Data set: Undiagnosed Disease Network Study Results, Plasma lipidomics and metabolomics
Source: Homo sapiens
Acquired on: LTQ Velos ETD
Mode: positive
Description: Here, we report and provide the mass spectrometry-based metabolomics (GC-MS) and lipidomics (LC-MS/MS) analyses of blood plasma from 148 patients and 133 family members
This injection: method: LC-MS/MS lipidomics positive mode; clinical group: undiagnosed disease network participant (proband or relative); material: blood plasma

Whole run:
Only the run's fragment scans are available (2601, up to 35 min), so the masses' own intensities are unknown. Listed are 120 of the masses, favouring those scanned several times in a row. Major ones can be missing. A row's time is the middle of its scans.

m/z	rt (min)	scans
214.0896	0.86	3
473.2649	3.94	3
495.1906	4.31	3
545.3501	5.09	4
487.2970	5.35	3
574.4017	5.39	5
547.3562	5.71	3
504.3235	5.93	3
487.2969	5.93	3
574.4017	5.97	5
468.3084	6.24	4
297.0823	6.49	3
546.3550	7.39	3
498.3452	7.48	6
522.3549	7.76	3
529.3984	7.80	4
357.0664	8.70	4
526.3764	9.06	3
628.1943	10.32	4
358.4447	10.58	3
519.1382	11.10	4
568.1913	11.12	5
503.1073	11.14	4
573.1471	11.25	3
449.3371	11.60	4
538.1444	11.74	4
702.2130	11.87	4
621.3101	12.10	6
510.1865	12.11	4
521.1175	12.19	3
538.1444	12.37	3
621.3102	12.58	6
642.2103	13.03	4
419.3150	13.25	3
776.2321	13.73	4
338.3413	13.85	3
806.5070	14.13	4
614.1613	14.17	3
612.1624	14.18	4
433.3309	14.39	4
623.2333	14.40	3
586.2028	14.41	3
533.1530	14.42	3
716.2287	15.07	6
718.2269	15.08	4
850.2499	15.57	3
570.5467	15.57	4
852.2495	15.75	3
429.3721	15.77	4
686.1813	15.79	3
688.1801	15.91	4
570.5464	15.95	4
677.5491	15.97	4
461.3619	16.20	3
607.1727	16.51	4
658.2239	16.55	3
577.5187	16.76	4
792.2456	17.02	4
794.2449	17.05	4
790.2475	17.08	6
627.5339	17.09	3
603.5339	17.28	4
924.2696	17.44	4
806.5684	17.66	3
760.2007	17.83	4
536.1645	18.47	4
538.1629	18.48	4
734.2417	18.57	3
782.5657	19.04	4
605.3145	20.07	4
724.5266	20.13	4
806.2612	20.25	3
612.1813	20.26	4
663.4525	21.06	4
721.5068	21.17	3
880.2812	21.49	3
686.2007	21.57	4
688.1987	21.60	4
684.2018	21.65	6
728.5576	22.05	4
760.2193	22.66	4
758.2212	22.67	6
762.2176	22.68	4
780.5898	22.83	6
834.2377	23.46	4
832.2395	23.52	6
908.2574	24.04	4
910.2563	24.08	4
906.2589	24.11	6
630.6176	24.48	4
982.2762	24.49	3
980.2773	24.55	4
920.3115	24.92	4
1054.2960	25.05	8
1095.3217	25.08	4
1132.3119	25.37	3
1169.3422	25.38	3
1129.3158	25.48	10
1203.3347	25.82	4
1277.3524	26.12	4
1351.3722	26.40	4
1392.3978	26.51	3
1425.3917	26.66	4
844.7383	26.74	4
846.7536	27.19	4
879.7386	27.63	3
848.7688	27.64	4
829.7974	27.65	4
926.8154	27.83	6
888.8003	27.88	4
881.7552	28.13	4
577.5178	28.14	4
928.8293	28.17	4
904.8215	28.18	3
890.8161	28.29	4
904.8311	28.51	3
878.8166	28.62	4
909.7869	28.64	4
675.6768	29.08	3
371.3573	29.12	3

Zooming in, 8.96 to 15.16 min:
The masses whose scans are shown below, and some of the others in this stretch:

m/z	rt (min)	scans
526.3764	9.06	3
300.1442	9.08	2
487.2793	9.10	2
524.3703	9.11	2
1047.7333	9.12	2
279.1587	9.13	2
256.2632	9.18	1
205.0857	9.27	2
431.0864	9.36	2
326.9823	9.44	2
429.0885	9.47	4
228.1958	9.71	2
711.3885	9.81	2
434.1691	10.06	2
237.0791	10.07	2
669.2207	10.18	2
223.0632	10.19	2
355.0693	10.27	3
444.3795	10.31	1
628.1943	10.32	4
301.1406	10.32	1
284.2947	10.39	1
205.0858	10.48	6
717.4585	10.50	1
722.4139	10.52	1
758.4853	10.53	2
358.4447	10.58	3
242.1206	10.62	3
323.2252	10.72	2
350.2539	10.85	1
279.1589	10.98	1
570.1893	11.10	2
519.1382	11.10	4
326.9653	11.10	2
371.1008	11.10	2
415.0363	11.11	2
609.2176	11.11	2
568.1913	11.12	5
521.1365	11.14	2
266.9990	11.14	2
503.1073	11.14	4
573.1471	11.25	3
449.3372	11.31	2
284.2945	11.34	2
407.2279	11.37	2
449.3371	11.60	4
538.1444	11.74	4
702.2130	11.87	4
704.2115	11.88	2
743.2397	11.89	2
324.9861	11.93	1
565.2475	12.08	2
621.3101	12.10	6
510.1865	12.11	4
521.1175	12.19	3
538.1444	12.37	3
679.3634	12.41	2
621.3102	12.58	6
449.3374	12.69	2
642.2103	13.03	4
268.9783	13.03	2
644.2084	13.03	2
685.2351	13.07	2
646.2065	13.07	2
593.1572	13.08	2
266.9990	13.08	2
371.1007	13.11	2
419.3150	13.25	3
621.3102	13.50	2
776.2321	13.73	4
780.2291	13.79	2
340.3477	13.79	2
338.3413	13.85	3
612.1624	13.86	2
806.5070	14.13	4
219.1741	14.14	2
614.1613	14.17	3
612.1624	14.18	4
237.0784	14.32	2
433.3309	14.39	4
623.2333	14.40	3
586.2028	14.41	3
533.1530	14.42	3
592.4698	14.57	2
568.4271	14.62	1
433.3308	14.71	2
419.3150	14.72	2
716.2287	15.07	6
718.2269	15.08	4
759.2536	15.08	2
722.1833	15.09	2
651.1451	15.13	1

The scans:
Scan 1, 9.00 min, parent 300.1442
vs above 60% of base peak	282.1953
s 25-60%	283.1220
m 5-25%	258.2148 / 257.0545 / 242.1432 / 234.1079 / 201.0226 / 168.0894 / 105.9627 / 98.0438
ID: Ion formula probably C15H18N5O2+. A better scan would help confirm this. Much of the strong signal is not assigned to this ion.

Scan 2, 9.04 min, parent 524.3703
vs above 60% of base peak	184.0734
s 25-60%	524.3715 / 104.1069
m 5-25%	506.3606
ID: Fragments are those of a lysophosphatidylcholine. Mass fits LPC 18:0, C26H54NO7P, as [M+H]+.
Fragment ions:
- 104.1069 = C5H14NO+
- 184.0734 = C5H15NO4P+
- 506.3606 = C26H53NO6P+ (loss of H2O)
- 524.3715 = C26H55NO7P+ precursor

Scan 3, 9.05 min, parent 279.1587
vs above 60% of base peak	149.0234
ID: Tentatively Dibutyl phthalate, CCCCOC(=O)c1ccccc1C(=O)OCCCC or a related isomer (C16H22O4, [M+H]+). Confidence 0.52. Class: Benzene and substituted derivatives.
Fragment ions:
- 149.0234 = C8H5O3+ (loss of C8H18O)

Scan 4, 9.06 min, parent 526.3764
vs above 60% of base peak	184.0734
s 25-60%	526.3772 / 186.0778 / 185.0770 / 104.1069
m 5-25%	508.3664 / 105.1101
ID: The ion is C26H55NO7P+. Confidence 0.92. Class: Glycerophospholipids. The selected precursor is its M+2 isotope peak.

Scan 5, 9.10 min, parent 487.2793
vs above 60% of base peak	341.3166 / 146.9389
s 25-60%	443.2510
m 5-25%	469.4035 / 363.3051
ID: Ion formula probably C23H45NaO7P+. A better scan would help confirm this. Much of the strong signal is not assigned to this ion.

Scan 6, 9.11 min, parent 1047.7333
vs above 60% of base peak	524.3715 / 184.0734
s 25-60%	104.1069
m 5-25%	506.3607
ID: Comes out with scan 2, and together they fit one molecule, C26H54NO7P, as [M+H]+ there and [2M+H]+ here. The ion is then C52H109N2O14P2+.
Fragment ions:
- 104.1069 = C5H14NO+
- 184.0734 = C5H15NO4P+
- 506.3607 = C26H53NO6P+

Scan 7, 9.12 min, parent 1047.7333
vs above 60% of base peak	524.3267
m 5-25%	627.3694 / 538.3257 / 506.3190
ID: Appears at about the same time as scan 2, and the two masses fit one molecule, C26H54NO7P, as [M+H]+ there and [2M+H]+ here. So this ion is probably C52H109N2O14P2+.

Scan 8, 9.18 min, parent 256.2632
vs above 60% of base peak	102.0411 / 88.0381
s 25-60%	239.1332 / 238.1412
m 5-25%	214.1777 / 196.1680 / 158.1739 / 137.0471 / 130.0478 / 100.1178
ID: Ion formula probably C16H34NO+. Much of the strong signal is not assigned to this ion.

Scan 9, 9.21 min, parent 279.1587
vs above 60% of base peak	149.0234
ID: C16H23O4+; most likely C16H22O4 as [M+H]+. No structure assigned. Confidence 0.92. Class: Benzene and substituted derivatives.
Fragment ions:
- 149.0234 = C8H5O3+ (loss of C8H18O)

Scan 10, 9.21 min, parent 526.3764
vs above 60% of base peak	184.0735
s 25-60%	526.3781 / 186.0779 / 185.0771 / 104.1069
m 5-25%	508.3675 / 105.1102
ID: The ion is C26H55NO7P+. Confidence 0.92. Class: Glycerophospholipids. The selected precursor is its M+2 isotope peak.

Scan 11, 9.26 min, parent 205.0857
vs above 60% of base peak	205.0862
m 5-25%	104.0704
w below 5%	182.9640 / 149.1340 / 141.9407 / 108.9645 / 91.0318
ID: Ion formula probably C12H13O3+. A better scan would help confirm this.

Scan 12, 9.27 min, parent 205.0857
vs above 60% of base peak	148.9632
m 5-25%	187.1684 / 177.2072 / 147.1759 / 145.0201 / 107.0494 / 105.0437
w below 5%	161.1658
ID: Ion formula probably C12H13O3+. A better scan would help confirm this. Much of the strong signal is not assigned to this ion.

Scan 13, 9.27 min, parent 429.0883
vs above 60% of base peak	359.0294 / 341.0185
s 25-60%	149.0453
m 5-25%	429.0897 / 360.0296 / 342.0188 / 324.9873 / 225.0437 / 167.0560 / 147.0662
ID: Reads as siloxane background ion. Confidence 0.95.

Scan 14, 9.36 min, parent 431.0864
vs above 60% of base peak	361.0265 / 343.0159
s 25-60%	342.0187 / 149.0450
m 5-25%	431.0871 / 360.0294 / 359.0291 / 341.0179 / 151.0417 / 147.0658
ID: Reads as metal adduct ion. Confidence 0.54.

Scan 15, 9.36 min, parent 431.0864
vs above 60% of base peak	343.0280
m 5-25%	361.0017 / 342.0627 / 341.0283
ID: Reads as inorganic or metal-containing ion. A better scan would help confirm this. Confidence 0.78.

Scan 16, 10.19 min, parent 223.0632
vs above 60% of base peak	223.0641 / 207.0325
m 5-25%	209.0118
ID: Reads as siloxane background ion. Confidence 0.95.

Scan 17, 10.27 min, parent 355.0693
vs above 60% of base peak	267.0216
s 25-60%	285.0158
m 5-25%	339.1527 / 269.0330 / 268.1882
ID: Reads as siloxane background ion. A better scan would help confirm this. Confidence 0.93.

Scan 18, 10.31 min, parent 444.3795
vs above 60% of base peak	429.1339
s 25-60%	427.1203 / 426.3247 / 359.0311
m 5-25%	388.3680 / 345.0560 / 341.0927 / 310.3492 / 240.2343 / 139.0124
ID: Reads as siloxane background ion. A better scan would help confirm this. Confidence 0.93.

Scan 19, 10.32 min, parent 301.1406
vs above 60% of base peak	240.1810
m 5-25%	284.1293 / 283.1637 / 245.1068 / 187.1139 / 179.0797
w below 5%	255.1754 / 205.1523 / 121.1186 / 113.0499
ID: The ion is C16H22NaO4+. This ion alone may not settle the call. Much of the strong signal is not assigned to this ion.

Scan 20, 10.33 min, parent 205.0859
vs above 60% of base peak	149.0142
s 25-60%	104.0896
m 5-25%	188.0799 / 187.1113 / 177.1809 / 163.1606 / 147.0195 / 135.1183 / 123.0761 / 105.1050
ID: Ion formula probably C12H13O3+. A better scan would help confirm this. Much of the strong signal is not assigned to this ion.

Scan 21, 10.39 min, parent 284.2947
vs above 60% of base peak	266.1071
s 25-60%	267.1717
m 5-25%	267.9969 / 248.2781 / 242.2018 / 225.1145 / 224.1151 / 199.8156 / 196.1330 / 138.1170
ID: Ion formula probably C18H38NO+. Much of the strong signal is not assigned to this ion.

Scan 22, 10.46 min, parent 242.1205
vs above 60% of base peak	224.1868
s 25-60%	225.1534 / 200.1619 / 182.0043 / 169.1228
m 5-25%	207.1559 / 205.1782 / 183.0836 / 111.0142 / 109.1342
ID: Ion formula probably C12H20NO2S+. A better scan would help confirm this. Much of the strong signal is not assigned to this ion.

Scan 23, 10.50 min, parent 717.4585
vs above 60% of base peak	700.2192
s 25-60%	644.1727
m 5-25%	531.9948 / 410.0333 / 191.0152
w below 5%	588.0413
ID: Ion formula probably C42H61N4O6+. A better scan would help confirm this. Much of the strong signal is not assigned to this ion.

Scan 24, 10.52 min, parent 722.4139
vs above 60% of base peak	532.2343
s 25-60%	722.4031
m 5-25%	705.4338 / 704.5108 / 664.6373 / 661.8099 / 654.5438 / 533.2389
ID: [M+Na]+ of C42H57N3O6; best candidate, uncertain: Antioxidant TH-1790, Cc1cc(C(C)(C)C)c(O)c(C)c1Cn1c(=O)n(Cc2c(C)cc(C(C)(C)C)c(O)c2C)c(=O)n(Cc2c(C)cc(C(C)(C)C)c(O)c2C)c1=O. Confidence 0.52. Class: Benzene and substituted derivatives. A better scan would help confirm this.
Chance of each structure for C42H57N3O6 [M+Na]+:
- 0.52 Antioxidant TH-1790, Cc1cc(C(C)(C)C)c(O)c(C)c1Cn1c(=O)n(Cc2c(C)cc(C(C)(C)C)c(O)c2C)c(=O)n(Cc2c(C)cc(C(C)(C)C)c(O)c2C)c1=O
- 0.03 CCc1cc(Cn2c(=O)n(Cc3cc(CC)c(O)c(C(C)(C)C)c3)c(=O)n(Cc3cc(CC)c(O)c(C(C)(C)C)c3)c2=O)cc(C(C)(C)C)c1O
- 0.03 CC(C)c1cc(Cn2c(=O)n(Cc3cc(C(C)C)c(O)c(C(C)C)c3)c(=O)n(Cc3cc(C(C)C)c(O)c(C(C)C)c3)c2=O)cc(C(C)C)c1O
- 0.42 none of these

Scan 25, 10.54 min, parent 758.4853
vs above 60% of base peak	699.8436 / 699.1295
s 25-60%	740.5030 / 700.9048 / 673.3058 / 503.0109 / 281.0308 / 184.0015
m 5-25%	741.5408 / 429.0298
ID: Ion formula probably C44H64N5O6+. This ion alone may not settle the call. Much of the strong signal is not assigned to this ion.

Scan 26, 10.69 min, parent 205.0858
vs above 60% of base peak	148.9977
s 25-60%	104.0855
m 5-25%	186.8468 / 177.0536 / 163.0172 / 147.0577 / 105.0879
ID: Ion formula probably C12H13O3+. A better scan would help confirm this. Much of the strong signal is not assigned to this ion.

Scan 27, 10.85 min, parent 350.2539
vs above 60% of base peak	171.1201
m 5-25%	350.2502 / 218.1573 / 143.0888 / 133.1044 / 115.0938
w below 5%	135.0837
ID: Candidate ion formulas, none certain: C18H40NOS2+, score 0.09. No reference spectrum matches.

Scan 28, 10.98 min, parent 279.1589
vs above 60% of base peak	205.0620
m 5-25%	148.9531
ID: The ion is C16H23O4+. A better scan would help confirm this. Much of the strong signal is not assigned to this ion.

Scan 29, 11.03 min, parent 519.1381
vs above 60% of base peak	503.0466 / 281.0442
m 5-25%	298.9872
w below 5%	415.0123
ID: Reads as siloxane background ion. A better scan would help confirm this. Confidence 0.93.

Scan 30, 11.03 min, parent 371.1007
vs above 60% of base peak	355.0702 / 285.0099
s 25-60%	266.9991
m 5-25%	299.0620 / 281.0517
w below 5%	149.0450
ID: Reads as siloxane background ion. A better scan would help confirm this. Confidence 0.93.

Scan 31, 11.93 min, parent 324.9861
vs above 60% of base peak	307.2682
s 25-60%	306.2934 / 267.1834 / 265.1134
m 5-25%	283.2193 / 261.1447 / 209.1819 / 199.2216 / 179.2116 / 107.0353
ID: Low-mass fragments fit 107.0353 C4H3N4+. No formula scored well. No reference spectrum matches.

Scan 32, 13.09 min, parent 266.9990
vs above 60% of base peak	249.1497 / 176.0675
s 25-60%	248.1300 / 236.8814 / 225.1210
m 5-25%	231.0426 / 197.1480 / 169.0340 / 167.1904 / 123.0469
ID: Reads as inorganic or metal-containing ion. A better scan would help confirm this. Confidence 0.78.

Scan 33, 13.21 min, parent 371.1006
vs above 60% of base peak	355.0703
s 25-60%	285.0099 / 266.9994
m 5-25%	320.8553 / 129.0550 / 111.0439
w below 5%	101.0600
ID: Low-mass fragments fit 129.0550 C6H9O3+, 111.0439 C6H7O2+. No formula scored well. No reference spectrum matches.

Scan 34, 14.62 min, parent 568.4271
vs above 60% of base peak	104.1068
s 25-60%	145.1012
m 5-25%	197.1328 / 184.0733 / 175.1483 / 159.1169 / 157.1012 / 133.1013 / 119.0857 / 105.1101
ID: Low-mass fragments fit 159.1169 C12H15+, 157.1012 C12H13+, 145.1012 C11H13+, 133.1013 C10H13+, 119.0857 C9H11+, 104.1068 C5H14NO+. Commonly read as 104.1068 (choline), though other structures fit. Candidate ion formulas, none certain: C36H59NO2P+, score 0.11. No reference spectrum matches.

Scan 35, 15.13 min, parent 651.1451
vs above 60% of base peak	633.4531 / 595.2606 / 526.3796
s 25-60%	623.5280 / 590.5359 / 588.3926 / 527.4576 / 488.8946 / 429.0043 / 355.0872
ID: Reads as siloxane background ion. A better scan would help confirm this. Confidence 0.93.

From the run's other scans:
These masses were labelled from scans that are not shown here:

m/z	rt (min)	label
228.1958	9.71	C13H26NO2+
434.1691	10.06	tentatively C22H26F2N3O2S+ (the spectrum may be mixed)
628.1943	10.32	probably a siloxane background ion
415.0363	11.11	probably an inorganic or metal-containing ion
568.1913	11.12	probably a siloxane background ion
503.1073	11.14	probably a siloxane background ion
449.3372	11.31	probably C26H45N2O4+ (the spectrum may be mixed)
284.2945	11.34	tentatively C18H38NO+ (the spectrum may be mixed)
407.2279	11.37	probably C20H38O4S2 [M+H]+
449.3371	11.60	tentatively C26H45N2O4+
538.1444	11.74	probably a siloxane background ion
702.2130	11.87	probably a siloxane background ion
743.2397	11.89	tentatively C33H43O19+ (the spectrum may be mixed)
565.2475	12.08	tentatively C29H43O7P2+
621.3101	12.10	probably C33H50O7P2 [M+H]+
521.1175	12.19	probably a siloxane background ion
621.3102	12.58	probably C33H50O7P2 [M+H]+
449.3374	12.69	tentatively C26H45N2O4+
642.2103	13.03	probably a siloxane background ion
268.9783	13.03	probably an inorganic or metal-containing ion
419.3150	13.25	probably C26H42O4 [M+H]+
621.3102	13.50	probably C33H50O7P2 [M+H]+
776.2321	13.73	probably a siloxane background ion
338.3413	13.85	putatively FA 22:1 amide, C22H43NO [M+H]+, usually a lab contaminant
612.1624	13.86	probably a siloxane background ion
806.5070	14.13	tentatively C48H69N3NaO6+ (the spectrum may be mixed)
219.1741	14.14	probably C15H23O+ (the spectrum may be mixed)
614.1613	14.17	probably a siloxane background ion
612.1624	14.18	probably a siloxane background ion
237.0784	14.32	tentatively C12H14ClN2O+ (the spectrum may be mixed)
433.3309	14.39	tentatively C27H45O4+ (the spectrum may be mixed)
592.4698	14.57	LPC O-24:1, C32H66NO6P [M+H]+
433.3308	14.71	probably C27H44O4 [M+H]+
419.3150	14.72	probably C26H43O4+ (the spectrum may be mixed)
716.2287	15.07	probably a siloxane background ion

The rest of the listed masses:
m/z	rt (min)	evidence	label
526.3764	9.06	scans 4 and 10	perhaps an isotope peak of C26H55NO7P+
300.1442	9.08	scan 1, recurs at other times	tentatively C15H18N5O2+ (the spectrum may be mixed) (perhaps background, or a peak's tail)
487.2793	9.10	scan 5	tentatively C23H45NaO7P+ (the spectrum may be mixed)
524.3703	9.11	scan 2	LPC 18:0, C26H54NO7P [M+H]+
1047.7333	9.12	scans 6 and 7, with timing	probably [2M+H]+ of the molecule that gives 524.3703 (LPC 18:0)
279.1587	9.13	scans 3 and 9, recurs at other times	tentatively Dibutyl phthalate or an isomer, C16H22O4 [M+H]+, usually a lab contaminant (perhaps background, or a peak's tail)
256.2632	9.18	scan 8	tentatively C16H34NO+ (the spectrum may be mixed)
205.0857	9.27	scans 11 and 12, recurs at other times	tentatively C12H13O3+ (perhaps background, or a peak's tail)
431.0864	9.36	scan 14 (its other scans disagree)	probably a metal adduct ion
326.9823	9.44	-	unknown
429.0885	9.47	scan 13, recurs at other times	probably a siloxane background ion (perhaps background, or a peak's tail)
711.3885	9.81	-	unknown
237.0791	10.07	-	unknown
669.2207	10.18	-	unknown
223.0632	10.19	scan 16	probably a siloxane background ion
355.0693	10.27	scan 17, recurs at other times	probably a siloxane background ion (perhaps background, or a peak's tail)
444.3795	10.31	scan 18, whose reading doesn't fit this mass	unknown
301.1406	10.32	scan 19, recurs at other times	probably C16H22NaO4+ (the spectrum may be mixed) (perhaps background, or a peak's tail)
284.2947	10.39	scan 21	tentatively C18H38NO+ (the spectrum may be mixed)
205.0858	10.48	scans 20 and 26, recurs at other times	tentatively C12H13O3+ (the spectrum may be mixed) (perhaps background, or a peak's tail)
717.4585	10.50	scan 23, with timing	probably [M+NH4]+ of the molecule that gives 722.4139 (tentatively Antioxidant TH-1790), usually a lab contaminant
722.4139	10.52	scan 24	tentatively Antioxidant TH-1790, C42H57N3O6 [M+Na]+, usually a lab contaminant
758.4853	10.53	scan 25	tentatively C44H64N5O6+ (the spectrum may be mixed)
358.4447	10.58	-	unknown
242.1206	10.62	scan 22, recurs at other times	tentatively C12H20NO2S+ (the spectrum may be mixed) (perhaps background, or a peak's tail)
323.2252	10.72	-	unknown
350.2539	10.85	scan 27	unknown
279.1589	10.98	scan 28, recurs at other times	probably C16H23O4+ (the spectrum may be mixed) (perhaps background, or a peak's tail)
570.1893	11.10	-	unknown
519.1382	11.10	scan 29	probably a siloxane background ion
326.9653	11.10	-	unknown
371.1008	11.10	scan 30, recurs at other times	probably a siloxane background ion (perhaps background, or a peak's tail)
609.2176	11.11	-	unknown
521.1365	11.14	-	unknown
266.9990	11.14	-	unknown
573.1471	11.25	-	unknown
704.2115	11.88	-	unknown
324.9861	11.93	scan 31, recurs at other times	unknown (perhaps background, or a peak's tail)
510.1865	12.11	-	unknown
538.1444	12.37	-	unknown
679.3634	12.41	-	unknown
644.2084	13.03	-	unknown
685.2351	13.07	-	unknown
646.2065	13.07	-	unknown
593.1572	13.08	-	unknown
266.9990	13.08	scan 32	probably an inorganic or metal-containing ion
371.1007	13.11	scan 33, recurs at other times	unknown (perhaps background, or a peak's tail)
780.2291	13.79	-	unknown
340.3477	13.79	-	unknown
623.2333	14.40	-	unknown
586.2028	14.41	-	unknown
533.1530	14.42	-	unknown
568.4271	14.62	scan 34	unknown
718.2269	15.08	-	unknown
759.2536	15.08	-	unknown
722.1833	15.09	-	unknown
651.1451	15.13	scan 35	probably a siloxane background ion

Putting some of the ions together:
- At 9.11 min, 2 masses probably come from one molecule, LPC 18:0 (C26H54NO7P): 524.3703 [M+H]+ and 1047.7333 [2M+H]+.
- At 10.52 min, 2 masses probably come from one molecule, tentatively Antioxidant TH-1790 (C42H57N3O6), usually a lab contaminant: 722.4139 [M+Na]+ and 717.4585 [M+NH4]+.